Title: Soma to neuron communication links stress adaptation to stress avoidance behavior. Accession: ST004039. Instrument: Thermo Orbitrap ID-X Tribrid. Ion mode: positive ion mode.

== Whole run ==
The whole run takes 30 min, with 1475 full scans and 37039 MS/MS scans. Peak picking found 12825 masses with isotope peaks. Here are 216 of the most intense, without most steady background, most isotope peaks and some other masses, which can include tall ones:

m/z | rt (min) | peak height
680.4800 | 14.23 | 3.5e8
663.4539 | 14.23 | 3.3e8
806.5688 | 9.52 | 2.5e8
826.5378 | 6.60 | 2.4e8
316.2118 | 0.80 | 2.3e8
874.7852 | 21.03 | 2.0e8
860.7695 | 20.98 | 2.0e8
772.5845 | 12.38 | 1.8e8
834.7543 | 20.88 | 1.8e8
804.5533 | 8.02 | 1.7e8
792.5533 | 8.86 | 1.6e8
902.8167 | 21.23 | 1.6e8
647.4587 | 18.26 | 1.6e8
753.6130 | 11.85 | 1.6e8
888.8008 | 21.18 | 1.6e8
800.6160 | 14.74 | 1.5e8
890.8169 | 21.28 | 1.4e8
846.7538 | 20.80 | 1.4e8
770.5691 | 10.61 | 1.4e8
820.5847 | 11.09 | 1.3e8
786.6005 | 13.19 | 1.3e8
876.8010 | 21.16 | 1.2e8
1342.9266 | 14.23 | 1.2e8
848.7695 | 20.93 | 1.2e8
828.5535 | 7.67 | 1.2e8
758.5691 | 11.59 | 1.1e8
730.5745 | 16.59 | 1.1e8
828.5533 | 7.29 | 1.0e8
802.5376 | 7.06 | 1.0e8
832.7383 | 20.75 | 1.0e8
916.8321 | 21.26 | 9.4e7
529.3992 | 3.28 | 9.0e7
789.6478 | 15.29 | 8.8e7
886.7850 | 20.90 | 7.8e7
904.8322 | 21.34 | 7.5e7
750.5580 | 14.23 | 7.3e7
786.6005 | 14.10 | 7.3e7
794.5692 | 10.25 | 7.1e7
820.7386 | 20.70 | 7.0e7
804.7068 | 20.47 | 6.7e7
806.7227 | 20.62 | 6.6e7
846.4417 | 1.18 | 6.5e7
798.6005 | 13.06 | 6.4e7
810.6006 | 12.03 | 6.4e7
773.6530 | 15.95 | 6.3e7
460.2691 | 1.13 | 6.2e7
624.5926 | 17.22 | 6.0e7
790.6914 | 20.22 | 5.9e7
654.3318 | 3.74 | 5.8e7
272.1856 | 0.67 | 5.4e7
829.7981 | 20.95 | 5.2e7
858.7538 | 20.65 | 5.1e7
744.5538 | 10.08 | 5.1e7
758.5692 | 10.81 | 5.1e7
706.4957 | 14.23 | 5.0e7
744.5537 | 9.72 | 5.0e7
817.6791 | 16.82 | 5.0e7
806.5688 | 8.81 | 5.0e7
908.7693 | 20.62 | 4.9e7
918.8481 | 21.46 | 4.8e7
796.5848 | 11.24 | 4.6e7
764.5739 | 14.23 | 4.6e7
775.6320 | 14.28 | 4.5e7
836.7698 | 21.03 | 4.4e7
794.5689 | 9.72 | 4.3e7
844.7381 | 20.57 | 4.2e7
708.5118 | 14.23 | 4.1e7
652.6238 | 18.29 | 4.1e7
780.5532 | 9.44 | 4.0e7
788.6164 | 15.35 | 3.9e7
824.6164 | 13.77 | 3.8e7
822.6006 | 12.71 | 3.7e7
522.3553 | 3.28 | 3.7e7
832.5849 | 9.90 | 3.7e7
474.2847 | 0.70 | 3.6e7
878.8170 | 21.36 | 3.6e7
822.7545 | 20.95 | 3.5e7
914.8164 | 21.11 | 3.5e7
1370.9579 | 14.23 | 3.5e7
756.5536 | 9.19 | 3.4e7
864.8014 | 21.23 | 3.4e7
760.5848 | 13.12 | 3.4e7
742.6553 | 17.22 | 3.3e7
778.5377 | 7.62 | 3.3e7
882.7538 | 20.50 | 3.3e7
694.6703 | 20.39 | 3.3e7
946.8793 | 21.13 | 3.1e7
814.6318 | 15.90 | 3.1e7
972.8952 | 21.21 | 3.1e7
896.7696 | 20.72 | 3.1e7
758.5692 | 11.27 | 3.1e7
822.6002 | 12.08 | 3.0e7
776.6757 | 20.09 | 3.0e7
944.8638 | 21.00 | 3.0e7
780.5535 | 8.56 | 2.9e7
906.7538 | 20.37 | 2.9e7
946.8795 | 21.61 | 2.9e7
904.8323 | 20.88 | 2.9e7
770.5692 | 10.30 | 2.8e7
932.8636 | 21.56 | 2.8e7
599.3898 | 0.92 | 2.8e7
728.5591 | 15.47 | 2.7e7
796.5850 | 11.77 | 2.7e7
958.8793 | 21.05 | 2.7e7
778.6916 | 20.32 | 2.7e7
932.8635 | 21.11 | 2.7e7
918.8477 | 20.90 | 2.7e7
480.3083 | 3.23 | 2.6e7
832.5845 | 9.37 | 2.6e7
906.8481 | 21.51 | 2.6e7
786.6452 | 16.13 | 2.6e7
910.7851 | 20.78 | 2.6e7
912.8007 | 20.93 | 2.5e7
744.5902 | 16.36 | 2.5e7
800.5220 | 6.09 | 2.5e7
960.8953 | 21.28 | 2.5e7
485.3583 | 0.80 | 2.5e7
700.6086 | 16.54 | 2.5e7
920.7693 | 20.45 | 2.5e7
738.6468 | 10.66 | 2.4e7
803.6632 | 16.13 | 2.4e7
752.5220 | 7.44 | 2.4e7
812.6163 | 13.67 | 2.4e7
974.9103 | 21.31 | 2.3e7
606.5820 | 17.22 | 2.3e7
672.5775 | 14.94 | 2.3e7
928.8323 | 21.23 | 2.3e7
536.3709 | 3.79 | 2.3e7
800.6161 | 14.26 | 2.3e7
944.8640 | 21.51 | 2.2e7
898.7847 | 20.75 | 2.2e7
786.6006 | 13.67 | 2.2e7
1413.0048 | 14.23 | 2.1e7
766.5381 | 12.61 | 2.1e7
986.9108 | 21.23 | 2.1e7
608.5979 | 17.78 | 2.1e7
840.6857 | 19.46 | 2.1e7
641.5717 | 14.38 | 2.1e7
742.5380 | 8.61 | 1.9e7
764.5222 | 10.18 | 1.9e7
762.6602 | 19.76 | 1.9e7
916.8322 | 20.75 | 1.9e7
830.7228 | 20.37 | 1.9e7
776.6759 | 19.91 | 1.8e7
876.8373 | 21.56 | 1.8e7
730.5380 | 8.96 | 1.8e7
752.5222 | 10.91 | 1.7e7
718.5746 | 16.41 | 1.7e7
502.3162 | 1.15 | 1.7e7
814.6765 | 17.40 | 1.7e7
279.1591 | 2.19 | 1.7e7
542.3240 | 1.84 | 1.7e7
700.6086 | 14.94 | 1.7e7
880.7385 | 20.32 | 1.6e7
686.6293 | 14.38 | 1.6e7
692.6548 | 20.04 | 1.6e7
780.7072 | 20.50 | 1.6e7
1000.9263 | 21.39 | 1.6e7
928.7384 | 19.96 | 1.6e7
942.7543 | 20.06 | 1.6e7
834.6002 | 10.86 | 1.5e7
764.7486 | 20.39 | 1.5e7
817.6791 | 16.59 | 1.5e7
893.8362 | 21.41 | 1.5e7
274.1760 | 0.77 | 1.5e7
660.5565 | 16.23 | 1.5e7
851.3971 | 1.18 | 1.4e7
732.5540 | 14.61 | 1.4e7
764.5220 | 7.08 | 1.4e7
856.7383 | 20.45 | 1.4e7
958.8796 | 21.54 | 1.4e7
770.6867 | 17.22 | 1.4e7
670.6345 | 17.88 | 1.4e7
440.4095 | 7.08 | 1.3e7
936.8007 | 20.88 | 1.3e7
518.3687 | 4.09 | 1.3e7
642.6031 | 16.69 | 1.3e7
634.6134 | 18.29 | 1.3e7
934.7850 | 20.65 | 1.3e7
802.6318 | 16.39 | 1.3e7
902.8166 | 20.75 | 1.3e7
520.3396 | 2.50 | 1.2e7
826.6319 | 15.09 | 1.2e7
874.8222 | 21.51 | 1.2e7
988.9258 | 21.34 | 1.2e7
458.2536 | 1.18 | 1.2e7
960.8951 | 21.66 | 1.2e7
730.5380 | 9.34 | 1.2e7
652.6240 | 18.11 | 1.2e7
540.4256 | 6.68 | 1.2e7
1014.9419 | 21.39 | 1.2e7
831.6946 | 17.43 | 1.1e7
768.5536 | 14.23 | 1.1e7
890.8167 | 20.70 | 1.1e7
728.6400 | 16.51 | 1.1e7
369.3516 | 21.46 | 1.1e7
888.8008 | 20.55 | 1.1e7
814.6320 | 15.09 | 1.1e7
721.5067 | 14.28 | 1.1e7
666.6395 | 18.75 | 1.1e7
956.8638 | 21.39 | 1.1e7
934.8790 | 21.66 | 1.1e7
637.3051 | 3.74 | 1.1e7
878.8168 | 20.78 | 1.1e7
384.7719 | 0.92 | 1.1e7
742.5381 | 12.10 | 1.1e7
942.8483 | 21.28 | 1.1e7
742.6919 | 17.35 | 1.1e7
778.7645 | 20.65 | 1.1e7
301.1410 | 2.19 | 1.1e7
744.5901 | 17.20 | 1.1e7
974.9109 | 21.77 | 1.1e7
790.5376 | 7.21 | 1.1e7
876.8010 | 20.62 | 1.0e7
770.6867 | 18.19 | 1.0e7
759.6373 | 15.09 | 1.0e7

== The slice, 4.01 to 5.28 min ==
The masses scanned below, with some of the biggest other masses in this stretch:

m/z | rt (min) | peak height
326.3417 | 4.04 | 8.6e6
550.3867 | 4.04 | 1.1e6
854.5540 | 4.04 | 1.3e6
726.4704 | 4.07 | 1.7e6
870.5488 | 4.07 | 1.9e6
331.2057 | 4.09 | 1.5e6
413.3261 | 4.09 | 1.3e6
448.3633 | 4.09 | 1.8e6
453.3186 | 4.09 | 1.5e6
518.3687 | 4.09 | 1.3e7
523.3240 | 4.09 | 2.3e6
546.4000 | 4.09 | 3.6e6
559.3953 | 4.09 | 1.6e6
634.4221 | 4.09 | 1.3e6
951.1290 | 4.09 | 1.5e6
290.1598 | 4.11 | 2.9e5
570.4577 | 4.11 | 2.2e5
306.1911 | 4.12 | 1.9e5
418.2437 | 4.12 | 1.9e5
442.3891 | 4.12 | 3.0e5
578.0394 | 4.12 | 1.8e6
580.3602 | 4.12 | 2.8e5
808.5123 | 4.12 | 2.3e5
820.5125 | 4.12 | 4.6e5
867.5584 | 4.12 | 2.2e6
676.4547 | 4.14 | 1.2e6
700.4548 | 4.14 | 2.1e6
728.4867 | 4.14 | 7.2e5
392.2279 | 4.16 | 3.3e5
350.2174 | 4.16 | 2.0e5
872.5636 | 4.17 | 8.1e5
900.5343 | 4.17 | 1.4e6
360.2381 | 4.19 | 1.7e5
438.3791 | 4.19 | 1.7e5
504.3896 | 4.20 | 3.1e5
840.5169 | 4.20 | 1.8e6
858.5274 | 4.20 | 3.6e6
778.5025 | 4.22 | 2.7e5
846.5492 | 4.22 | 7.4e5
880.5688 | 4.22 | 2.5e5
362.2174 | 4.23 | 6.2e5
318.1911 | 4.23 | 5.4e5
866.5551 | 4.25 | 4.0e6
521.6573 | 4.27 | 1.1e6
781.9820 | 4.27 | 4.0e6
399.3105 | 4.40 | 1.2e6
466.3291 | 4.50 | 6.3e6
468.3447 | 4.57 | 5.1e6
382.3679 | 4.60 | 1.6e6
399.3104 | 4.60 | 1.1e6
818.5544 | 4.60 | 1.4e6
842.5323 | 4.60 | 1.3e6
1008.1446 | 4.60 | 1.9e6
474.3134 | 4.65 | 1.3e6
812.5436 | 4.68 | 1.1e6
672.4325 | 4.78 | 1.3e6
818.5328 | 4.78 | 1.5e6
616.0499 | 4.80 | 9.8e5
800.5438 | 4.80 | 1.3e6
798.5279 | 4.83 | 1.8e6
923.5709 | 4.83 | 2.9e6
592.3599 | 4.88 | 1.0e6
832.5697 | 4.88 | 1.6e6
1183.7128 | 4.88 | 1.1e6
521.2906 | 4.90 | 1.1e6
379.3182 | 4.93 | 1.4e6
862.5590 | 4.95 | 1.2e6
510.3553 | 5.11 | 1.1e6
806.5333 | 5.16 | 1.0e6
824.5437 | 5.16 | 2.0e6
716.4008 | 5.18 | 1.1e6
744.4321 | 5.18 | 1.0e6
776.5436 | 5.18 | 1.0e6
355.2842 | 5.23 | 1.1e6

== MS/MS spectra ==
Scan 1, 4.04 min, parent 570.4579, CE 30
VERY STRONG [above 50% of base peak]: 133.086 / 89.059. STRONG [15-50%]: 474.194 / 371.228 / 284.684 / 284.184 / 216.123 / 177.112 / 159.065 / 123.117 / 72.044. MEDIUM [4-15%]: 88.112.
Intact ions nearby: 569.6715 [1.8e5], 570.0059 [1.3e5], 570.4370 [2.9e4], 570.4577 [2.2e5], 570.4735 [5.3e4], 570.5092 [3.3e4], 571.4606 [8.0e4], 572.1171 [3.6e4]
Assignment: The ion is C29H64NO9+. Confidence 0.97.

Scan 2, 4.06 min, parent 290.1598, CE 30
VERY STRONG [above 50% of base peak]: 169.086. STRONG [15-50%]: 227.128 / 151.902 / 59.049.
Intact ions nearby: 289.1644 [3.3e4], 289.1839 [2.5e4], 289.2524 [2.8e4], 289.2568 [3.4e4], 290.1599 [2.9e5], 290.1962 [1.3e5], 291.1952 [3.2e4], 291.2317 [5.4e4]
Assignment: The ion is C13H24NO6+. Confidence 0.95.

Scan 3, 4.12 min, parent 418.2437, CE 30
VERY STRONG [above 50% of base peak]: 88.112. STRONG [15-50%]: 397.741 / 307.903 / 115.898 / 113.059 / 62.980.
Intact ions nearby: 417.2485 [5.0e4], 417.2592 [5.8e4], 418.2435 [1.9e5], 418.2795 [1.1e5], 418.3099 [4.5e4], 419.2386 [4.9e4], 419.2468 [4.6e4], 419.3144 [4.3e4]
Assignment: Small ions: 113.059 C6H9O2+, 88.112 C5H14N+. Candidate ion formulas, none certain: C20H36NO8+ 0.20. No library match.

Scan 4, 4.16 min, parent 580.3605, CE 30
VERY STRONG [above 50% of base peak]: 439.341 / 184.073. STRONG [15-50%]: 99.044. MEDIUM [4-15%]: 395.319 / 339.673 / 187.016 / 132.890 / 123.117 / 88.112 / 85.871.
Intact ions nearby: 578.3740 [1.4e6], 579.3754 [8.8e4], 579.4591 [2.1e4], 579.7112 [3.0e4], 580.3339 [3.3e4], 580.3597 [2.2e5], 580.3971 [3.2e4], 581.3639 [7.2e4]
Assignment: The ion is C28H55NO9P+. Confidence 0.96. Likely class: Glycerophospholipids.

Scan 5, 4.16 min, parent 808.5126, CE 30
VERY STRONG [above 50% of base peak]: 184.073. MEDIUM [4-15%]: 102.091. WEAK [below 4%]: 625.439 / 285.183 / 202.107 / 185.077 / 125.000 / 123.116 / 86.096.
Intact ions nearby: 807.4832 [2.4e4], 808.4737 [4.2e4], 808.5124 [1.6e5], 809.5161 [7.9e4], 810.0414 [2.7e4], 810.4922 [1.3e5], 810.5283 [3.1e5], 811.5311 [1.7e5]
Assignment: Lipid PS 38:6 (C44H74NO10P, [M+H]+); chains and positions are not fixed. Confidence 0.93.

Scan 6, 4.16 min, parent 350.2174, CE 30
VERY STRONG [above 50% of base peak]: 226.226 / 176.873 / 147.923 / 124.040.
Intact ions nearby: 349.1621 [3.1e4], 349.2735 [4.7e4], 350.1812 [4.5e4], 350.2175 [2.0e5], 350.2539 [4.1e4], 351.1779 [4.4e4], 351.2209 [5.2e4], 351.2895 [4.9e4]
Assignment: Best ion formula, uncertain: C16H32NO7+. This ion alone may not settle the call. Some main peaks are unassigned, so the spectrum may be mixed.

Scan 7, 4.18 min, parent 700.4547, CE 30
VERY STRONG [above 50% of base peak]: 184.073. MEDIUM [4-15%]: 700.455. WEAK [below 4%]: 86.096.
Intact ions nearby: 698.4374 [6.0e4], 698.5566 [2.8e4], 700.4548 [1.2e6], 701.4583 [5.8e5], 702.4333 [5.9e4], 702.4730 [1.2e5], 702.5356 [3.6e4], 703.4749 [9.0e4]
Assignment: Probably PS 31:2, C37H68NO10P, as [M+H-H2O]+. This scan alone may not settle the call. Confidence 0.77.

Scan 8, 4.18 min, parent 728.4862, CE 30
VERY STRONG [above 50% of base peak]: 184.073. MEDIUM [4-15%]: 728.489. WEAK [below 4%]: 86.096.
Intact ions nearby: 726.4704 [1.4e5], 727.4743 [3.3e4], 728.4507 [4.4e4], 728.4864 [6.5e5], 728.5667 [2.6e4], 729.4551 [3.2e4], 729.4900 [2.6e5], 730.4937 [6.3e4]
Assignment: A weak lead: PS O-33:4, C39H70NO9P, [M+H]+. This scan alone may not settle the call. Confidence 0.66.

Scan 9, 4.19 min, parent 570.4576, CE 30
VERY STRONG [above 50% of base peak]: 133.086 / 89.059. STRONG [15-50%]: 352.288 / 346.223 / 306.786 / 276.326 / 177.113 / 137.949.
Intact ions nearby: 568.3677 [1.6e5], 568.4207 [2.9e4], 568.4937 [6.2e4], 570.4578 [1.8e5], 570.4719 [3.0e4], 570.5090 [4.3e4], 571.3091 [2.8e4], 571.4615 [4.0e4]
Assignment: Likely formula C29H60O9 ([M+NH4]+, ion C29H64NO9+). Confidence 0.89. Likely class: Organooxygen compounds.

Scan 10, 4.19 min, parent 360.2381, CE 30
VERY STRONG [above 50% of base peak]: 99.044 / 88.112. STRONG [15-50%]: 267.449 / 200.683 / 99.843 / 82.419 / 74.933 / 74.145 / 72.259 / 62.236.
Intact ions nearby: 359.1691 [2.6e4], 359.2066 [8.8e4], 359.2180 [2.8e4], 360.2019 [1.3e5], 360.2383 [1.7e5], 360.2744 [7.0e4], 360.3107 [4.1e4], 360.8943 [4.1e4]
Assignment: The ion is C18H34NO6+. Some main peaks are unassigned, so the spectrum may be mixed. The spectrum may be mixed.

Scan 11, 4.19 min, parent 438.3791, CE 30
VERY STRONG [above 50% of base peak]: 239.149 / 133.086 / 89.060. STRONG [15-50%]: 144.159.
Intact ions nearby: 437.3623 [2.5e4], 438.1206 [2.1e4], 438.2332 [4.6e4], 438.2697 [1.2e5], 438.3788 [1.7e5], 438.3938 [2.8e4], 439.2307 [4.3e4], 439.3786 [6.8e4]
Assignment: Best ion formula, uncertain: C23H52NO6+. Confidence 0.77. The spectrum may be mixed.

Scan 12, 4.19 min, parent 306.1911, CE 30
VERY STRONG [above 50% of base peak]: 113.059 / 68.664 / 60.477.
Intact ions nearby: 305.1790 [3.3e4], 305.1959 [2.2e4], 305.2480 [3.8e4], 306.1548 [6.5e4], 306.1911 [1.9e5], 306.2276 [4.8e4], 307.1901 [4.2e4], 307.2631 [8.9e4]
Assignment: Best ion formula, uncertain: C14H28NO6+. This scan alone may not settle the call. Some main peaks are unassigned, so the spectrum may be mixed.

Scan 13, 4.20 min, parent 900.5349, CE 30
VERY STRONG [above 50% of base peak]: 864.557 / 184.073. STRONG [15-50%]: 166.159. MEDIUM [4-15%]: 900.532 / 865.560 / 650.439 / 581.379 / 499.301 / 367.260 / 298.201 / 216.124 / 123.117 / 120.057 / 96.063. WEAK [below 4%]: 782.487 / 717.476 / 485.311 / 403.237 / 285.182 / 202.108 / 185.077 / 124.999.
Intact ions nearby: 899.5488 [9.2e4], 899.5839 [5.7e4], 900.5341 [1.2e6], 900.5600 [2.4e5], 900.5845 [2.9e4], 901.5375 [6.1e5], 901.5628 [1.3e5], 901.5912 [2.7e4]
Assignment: Mass differences fit HCl to 864.557. Small ions: 166.159 C11H20N+, 123.117 C9H15+. No formula scored well. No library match.

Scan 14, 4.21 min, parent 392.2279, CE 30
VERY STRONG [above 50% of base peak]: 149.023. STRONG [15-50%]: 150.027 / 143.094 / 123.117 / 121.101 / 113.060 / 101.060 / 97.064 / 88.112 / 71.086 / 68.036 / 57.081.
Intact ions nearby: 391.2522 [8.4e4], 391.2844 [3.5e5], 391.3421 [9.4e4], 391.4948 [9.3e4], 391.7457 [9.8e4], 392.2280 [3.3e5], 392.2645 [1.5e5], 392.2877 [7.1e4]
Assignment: Best ion formula, uncertain: C18H34NO8+. This scan alone may not settle the call. Confidence 0.78. The spectrum may be mixed.

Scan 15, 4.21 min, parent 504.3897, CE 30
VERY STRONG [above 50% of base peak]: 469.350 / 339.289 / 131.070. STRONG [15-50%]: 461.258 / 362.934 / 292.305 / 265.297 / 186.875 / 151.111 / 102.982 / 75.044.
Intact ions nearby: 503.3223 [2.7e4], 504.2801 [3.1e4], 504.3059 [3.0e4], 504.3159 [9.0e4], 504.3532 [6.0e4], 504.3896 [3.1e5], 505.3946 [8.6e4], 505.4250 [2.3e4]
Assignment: Likely formula C27H50O7 ([M+NH4]+, ion C27H54NO7+). This scan alone may not settle the call. Confidence 0.91.
Possible structures for C27H50O7 [M+NH4]+ (probability): bkas#38, CC(CCCCCCCCCCCCCCCCC(=O)CC(=O)O)OC1OC(C)C(O)CC1O: 10%; CCCCCCCCC=CCCCCCCCC(=O)OCC(O)COCC(O)COC(=O)CC (in silico): 4%; bkos#38, CC1OC(OCCCCCCCCCCCCCCCCCCC(=O)CC(=O)O)C(O)CC1O: 3%; not listed: 83%

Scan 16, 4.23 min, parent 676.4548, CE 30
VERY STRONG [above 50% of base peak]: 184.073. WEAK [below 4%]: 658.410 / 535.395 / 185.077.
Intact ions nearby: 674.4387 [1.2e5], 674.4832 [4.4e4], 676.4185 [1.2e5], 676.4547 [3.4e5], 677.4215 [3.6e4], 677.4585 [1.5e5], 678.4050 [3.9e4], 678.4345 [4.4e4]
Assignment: Best ion formula, uncertain: C35H67NO9P+. Confidence 0.51.

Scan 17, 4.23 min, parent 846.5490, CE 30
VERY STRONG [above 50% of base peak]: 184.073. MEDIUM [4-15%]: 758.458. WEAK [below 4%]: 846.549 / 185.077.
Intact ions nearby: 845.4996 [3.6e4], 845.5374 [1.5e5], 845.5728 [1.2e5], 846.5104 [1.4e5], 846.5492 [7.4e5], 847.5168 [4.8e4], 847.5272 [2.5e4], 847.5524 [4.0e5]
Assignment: Best ion formula, uncertain: C44H81NO12P+. Confidence 0.81.

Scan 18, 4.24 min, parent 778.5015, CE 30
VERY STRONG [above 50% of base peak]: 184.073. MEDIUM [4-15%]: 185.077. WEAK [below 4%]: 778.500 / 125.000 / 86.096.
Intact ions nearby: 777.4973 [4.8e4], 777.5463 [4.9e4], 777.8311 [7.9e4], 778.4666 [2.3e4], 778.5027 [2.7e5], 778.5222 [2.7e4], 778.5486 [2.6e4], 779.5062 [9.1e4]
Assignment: Best ion formula, uncertain: C43H73NO9P+. This ion alone may not settle the call. Confidence 0.65.

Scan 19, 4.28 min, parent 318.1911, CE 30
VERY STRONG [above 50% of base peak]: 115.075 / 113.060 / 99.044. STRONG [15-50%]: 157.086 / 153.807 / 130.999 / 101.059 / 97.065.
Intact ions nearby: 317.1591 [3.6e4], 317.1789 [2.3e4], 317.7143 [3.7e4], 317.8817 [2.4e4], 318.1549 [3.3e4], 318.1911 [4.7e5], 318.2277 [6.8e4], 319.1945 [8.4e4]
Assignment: Likely formula C15H24O6 ([M+NH4]+, ion C15H28NO6+). Confidence 0.89.

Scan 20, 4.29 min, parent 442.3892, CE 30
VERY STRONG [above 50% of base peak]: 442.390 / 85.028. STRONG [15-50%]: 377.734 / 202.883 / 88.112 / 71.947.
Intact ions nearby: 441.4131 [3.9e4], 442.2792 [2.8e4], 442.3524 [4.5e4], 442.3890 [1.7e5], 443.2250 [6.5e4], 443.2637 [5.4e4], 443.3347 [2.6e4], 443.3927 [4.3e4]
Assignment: The ion is C26H52NO4+. Confidence 0.91.

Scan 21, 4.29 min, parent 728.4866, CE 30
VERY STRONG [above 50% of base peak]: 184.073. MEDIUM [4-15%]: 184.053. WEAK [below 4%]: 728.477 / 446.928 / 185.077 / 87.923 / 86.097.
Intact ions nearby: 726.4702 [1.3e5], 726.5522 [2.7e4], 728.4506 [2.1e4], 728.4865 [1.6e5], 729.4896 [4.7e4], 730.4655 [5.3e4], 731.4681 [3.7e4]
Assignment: A weak lead: PS 33:2, C39H72NO10P, [M+H-H2O]+. This scan alone may not settle the call. Confidence 0.67.

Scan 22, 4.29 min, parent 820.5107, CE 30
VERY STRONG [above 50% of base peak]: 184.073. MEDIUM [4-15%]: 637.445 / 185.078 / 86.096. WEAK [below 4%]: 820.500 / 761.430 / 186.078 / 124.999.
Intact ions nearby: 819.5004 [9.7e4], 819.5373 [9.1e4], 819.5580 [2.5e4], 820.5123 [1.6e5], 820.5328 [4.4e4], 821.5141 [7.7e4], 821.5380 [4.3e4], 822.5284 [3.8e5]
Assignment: Best ion formula, uncertain: C43H76NNaO10P+. This ion alone may not settle the call. Confidence 0.85.

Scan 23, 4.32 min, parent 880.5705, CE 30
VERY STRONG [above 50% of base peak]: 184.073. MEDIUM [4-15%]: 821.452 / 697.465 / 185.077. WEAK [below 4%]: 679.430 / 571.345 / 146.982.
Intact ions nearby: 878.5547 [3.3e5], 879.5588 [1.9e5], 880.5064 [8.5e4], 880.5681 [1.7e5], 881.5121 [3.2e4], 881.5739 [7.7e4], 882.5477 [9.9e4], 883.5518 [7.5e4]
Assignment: A weak lead: PC 40:7;O3, C48H82NO11P, [M+H]+. Confidence 0.61.

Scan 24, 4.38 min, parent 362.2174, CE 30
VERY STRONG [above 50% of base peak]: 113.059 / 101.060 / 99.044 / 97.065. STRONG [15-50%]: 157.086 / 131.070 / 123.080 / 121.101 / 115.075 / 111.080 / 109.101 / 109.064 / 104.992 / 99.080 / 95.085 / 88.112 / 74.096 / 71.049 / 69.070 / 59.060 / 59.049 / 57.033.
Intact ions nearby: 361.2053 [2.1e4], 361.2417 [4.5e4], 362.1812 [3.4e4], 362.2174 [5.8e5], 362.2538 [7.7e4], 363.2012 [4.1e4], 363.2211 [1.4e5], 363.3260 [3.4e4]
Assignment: The ion is C17H32NO7+. Confidence 0.98.

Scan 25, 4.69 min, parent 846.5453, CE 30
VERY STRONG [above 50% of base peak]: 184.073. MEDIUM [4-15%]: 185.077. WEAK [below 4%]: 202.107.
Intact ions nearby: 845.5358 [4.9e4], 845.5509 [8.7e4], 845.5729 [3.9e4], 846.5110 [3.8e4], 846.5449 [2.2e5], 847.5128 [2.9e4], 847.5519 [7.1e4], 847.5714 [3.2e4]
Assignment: Best ion formula, uncertain: C44H81NO12P+. Confidence 0.81.

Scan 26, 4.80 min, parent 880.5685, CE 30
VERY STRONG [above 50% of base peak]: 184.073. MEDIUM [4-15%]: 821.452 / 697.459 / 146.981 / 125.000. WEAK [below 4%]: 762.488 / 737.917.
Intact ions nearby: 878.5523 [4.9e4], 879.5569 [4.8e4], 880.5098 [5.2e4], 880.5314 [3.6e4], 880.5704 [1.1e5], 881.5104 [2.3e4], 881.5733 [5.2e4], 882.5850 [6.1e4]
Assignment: A weak lead: PC 40:7;O3, C48H82NO11P, [M+H]+. Confidence 0.61.

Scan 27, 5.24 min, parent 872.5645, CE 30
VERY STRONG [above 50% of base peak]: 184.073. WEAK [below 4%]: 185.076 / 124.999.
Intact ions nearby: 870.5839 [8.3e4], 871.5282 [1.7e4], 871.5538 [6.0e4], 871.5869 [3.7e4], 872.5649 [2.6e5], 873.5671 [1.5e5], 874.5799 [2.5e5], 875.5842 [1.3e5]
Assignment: Best ion formula, uncertain: C46H83NO12P+. Confidence 0.57.

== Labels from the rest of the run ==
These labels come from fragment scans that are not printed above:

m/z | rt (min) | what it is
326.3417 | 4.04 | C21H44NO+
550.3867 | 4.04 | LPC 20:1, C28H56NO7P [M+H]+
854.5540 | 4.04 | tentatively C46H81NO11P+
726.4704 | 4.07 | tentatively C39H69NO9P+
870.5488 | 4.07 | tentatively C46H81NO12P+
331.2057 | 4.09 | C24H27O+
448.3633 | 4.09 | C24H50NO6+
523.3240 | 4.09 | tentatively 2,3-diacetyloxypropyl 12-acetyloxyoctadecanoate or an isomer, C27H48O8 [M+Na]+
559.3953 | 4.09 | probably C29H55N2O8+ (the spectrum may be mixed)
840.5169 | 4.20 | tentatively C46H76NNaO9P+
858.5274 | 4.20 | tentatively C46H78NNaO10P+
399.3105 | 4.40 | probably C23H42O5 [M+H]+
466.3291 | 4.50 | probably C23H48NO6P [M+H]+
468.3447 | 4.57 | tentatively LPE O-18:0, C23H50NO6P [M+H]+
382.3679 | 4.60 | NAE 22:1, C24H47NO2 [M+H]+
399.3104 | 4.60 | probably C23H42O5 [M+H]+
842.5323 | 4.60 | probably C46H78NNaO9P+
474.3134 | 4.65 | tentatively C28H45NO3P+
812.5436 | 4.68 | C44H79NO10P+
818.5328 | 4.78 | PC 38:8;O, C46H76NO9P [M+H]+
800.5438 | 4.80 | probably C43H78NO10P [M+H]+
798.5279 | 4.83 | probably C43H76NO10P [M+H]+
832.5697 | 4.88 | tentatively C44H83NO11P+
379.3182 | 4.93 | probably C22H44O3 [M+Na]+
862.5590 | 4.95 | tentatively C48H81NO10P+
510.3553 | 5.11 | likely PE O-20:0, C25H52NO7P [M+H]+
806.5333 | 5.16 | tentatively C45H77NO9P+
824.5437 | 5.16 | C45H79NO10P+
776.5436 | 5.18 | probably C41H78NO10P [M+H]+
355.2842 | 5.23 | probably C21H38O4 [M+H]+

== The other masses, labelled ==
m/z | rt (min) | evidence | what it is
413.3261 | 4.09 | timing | probably [M+H-H2O]+ of the molecule that gives 448.3633 (C24H46O6)
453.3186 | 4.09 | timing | probably [M+Na]+ of the molecule that gives 448.3633 (C24H46O6)
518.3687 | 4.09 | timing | probably [M+NH4]+ of the molecule that gives 523.3240 (C27H48O8)
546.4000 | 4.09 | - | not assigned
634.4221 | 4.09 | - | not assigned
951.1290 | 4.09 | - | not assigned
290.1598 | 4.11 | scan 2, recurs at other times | C13H24NO6+ (perhaps background, or a peak's tail)
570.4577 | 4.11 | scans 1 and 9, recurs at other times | probably C29H60O9 [M+NH4]+ (perhaps background, or a peak's tail)
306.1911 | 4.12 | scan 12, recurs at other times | tentatively C14H28NO6+ (the spectrum may be mixed) (perhaps background, or a peak's tail)
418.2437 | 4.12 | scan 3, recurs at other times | not assigned (perhaps background, or a peak's tail)
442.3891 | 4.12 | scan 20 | C26H52NO4+
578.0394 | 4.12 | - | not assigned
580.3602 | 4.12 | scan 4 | C28H55NO9P+
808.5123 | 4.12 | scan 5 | PS 38:6, C44H74NO10P [M+H]+
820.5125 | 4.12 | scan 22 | tentatively C43H76NNaO10P+
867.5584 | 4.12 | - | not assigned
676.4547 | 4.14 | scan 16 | tentatively C35H67NO9P+
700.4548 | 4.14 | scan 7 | likely PS 31:2, C37H68NO10P [M+H-H2O]+
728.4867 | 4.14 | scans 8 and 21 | tentatively PS O-33:4, C39H70NO9P [M+H]+
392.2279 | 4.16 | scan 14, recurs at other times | tentatively C18H34NO8+ (the spectrum may be mixed) (perhaps background, or a peak's tail)
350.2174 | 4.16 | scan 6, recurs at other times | tentatively C16H32NO7+ (the spectrum may be mixed) (perhaps background, or a peak's tail)
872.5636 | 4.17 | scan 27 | tentatively C46H83NO12P+
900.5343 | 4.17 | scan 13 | not assigned
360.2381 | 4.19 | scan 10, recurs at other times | probably C18H34NO6+ (the spectrum may be mixed) (perhaps background, or a peak's tail)
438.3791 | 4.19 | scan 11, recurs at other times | tentatively C23H52NO6+ (the spectrum may be mixed) (perhaps background, or a peak's tail)
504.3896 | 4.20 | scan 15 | probably C27H50O7 [M+NH4]+
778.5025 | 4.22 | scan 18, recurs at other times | tentatively C43H73NO9P+ (perhaps background, or a peak's tail)
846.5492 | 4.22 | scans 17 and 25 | tentatively C44H81NO12P+
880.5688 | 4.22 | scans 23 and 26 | tentatively PC 40:7;O3, C48H82NO11P [M+H]+
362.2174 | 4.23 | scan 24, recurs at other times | C17H32NO7+ (perhaps background, or a peak's tail)
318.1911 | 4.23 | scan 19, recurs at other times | probably C15H24O6 [M+NH4]+ (perhaps background, or a peak's tail)
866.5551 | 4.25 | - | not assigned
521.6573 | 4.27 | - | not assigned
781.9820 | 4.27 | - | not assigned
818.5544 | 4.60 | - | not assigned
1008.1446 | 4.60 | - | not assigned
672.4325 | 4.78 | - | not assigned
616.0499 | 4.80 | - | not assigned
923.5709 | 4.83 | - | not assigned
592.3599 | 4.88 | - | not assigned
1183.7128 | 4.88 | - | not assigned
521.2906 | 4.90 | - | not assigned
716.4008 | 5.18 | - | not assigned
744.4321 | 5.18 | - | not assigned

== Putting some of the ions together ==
- At 4.09 min, 2 masses probably come from one molecule, tentatively 2,3-diacetyloxypropyl 12-acetyloxyoctadecanoate or an isomer (C27H48O8): 523.3240 [M+Na]+ and 518.3687 [M+NH4]+.
- At 4.09 min, 3 masses probably come from one molecule, C24H46O6: 448.3633 [M+NH4]+, 453.3186 [M+Na]+ and 413.3261 [M+H-H2O]+.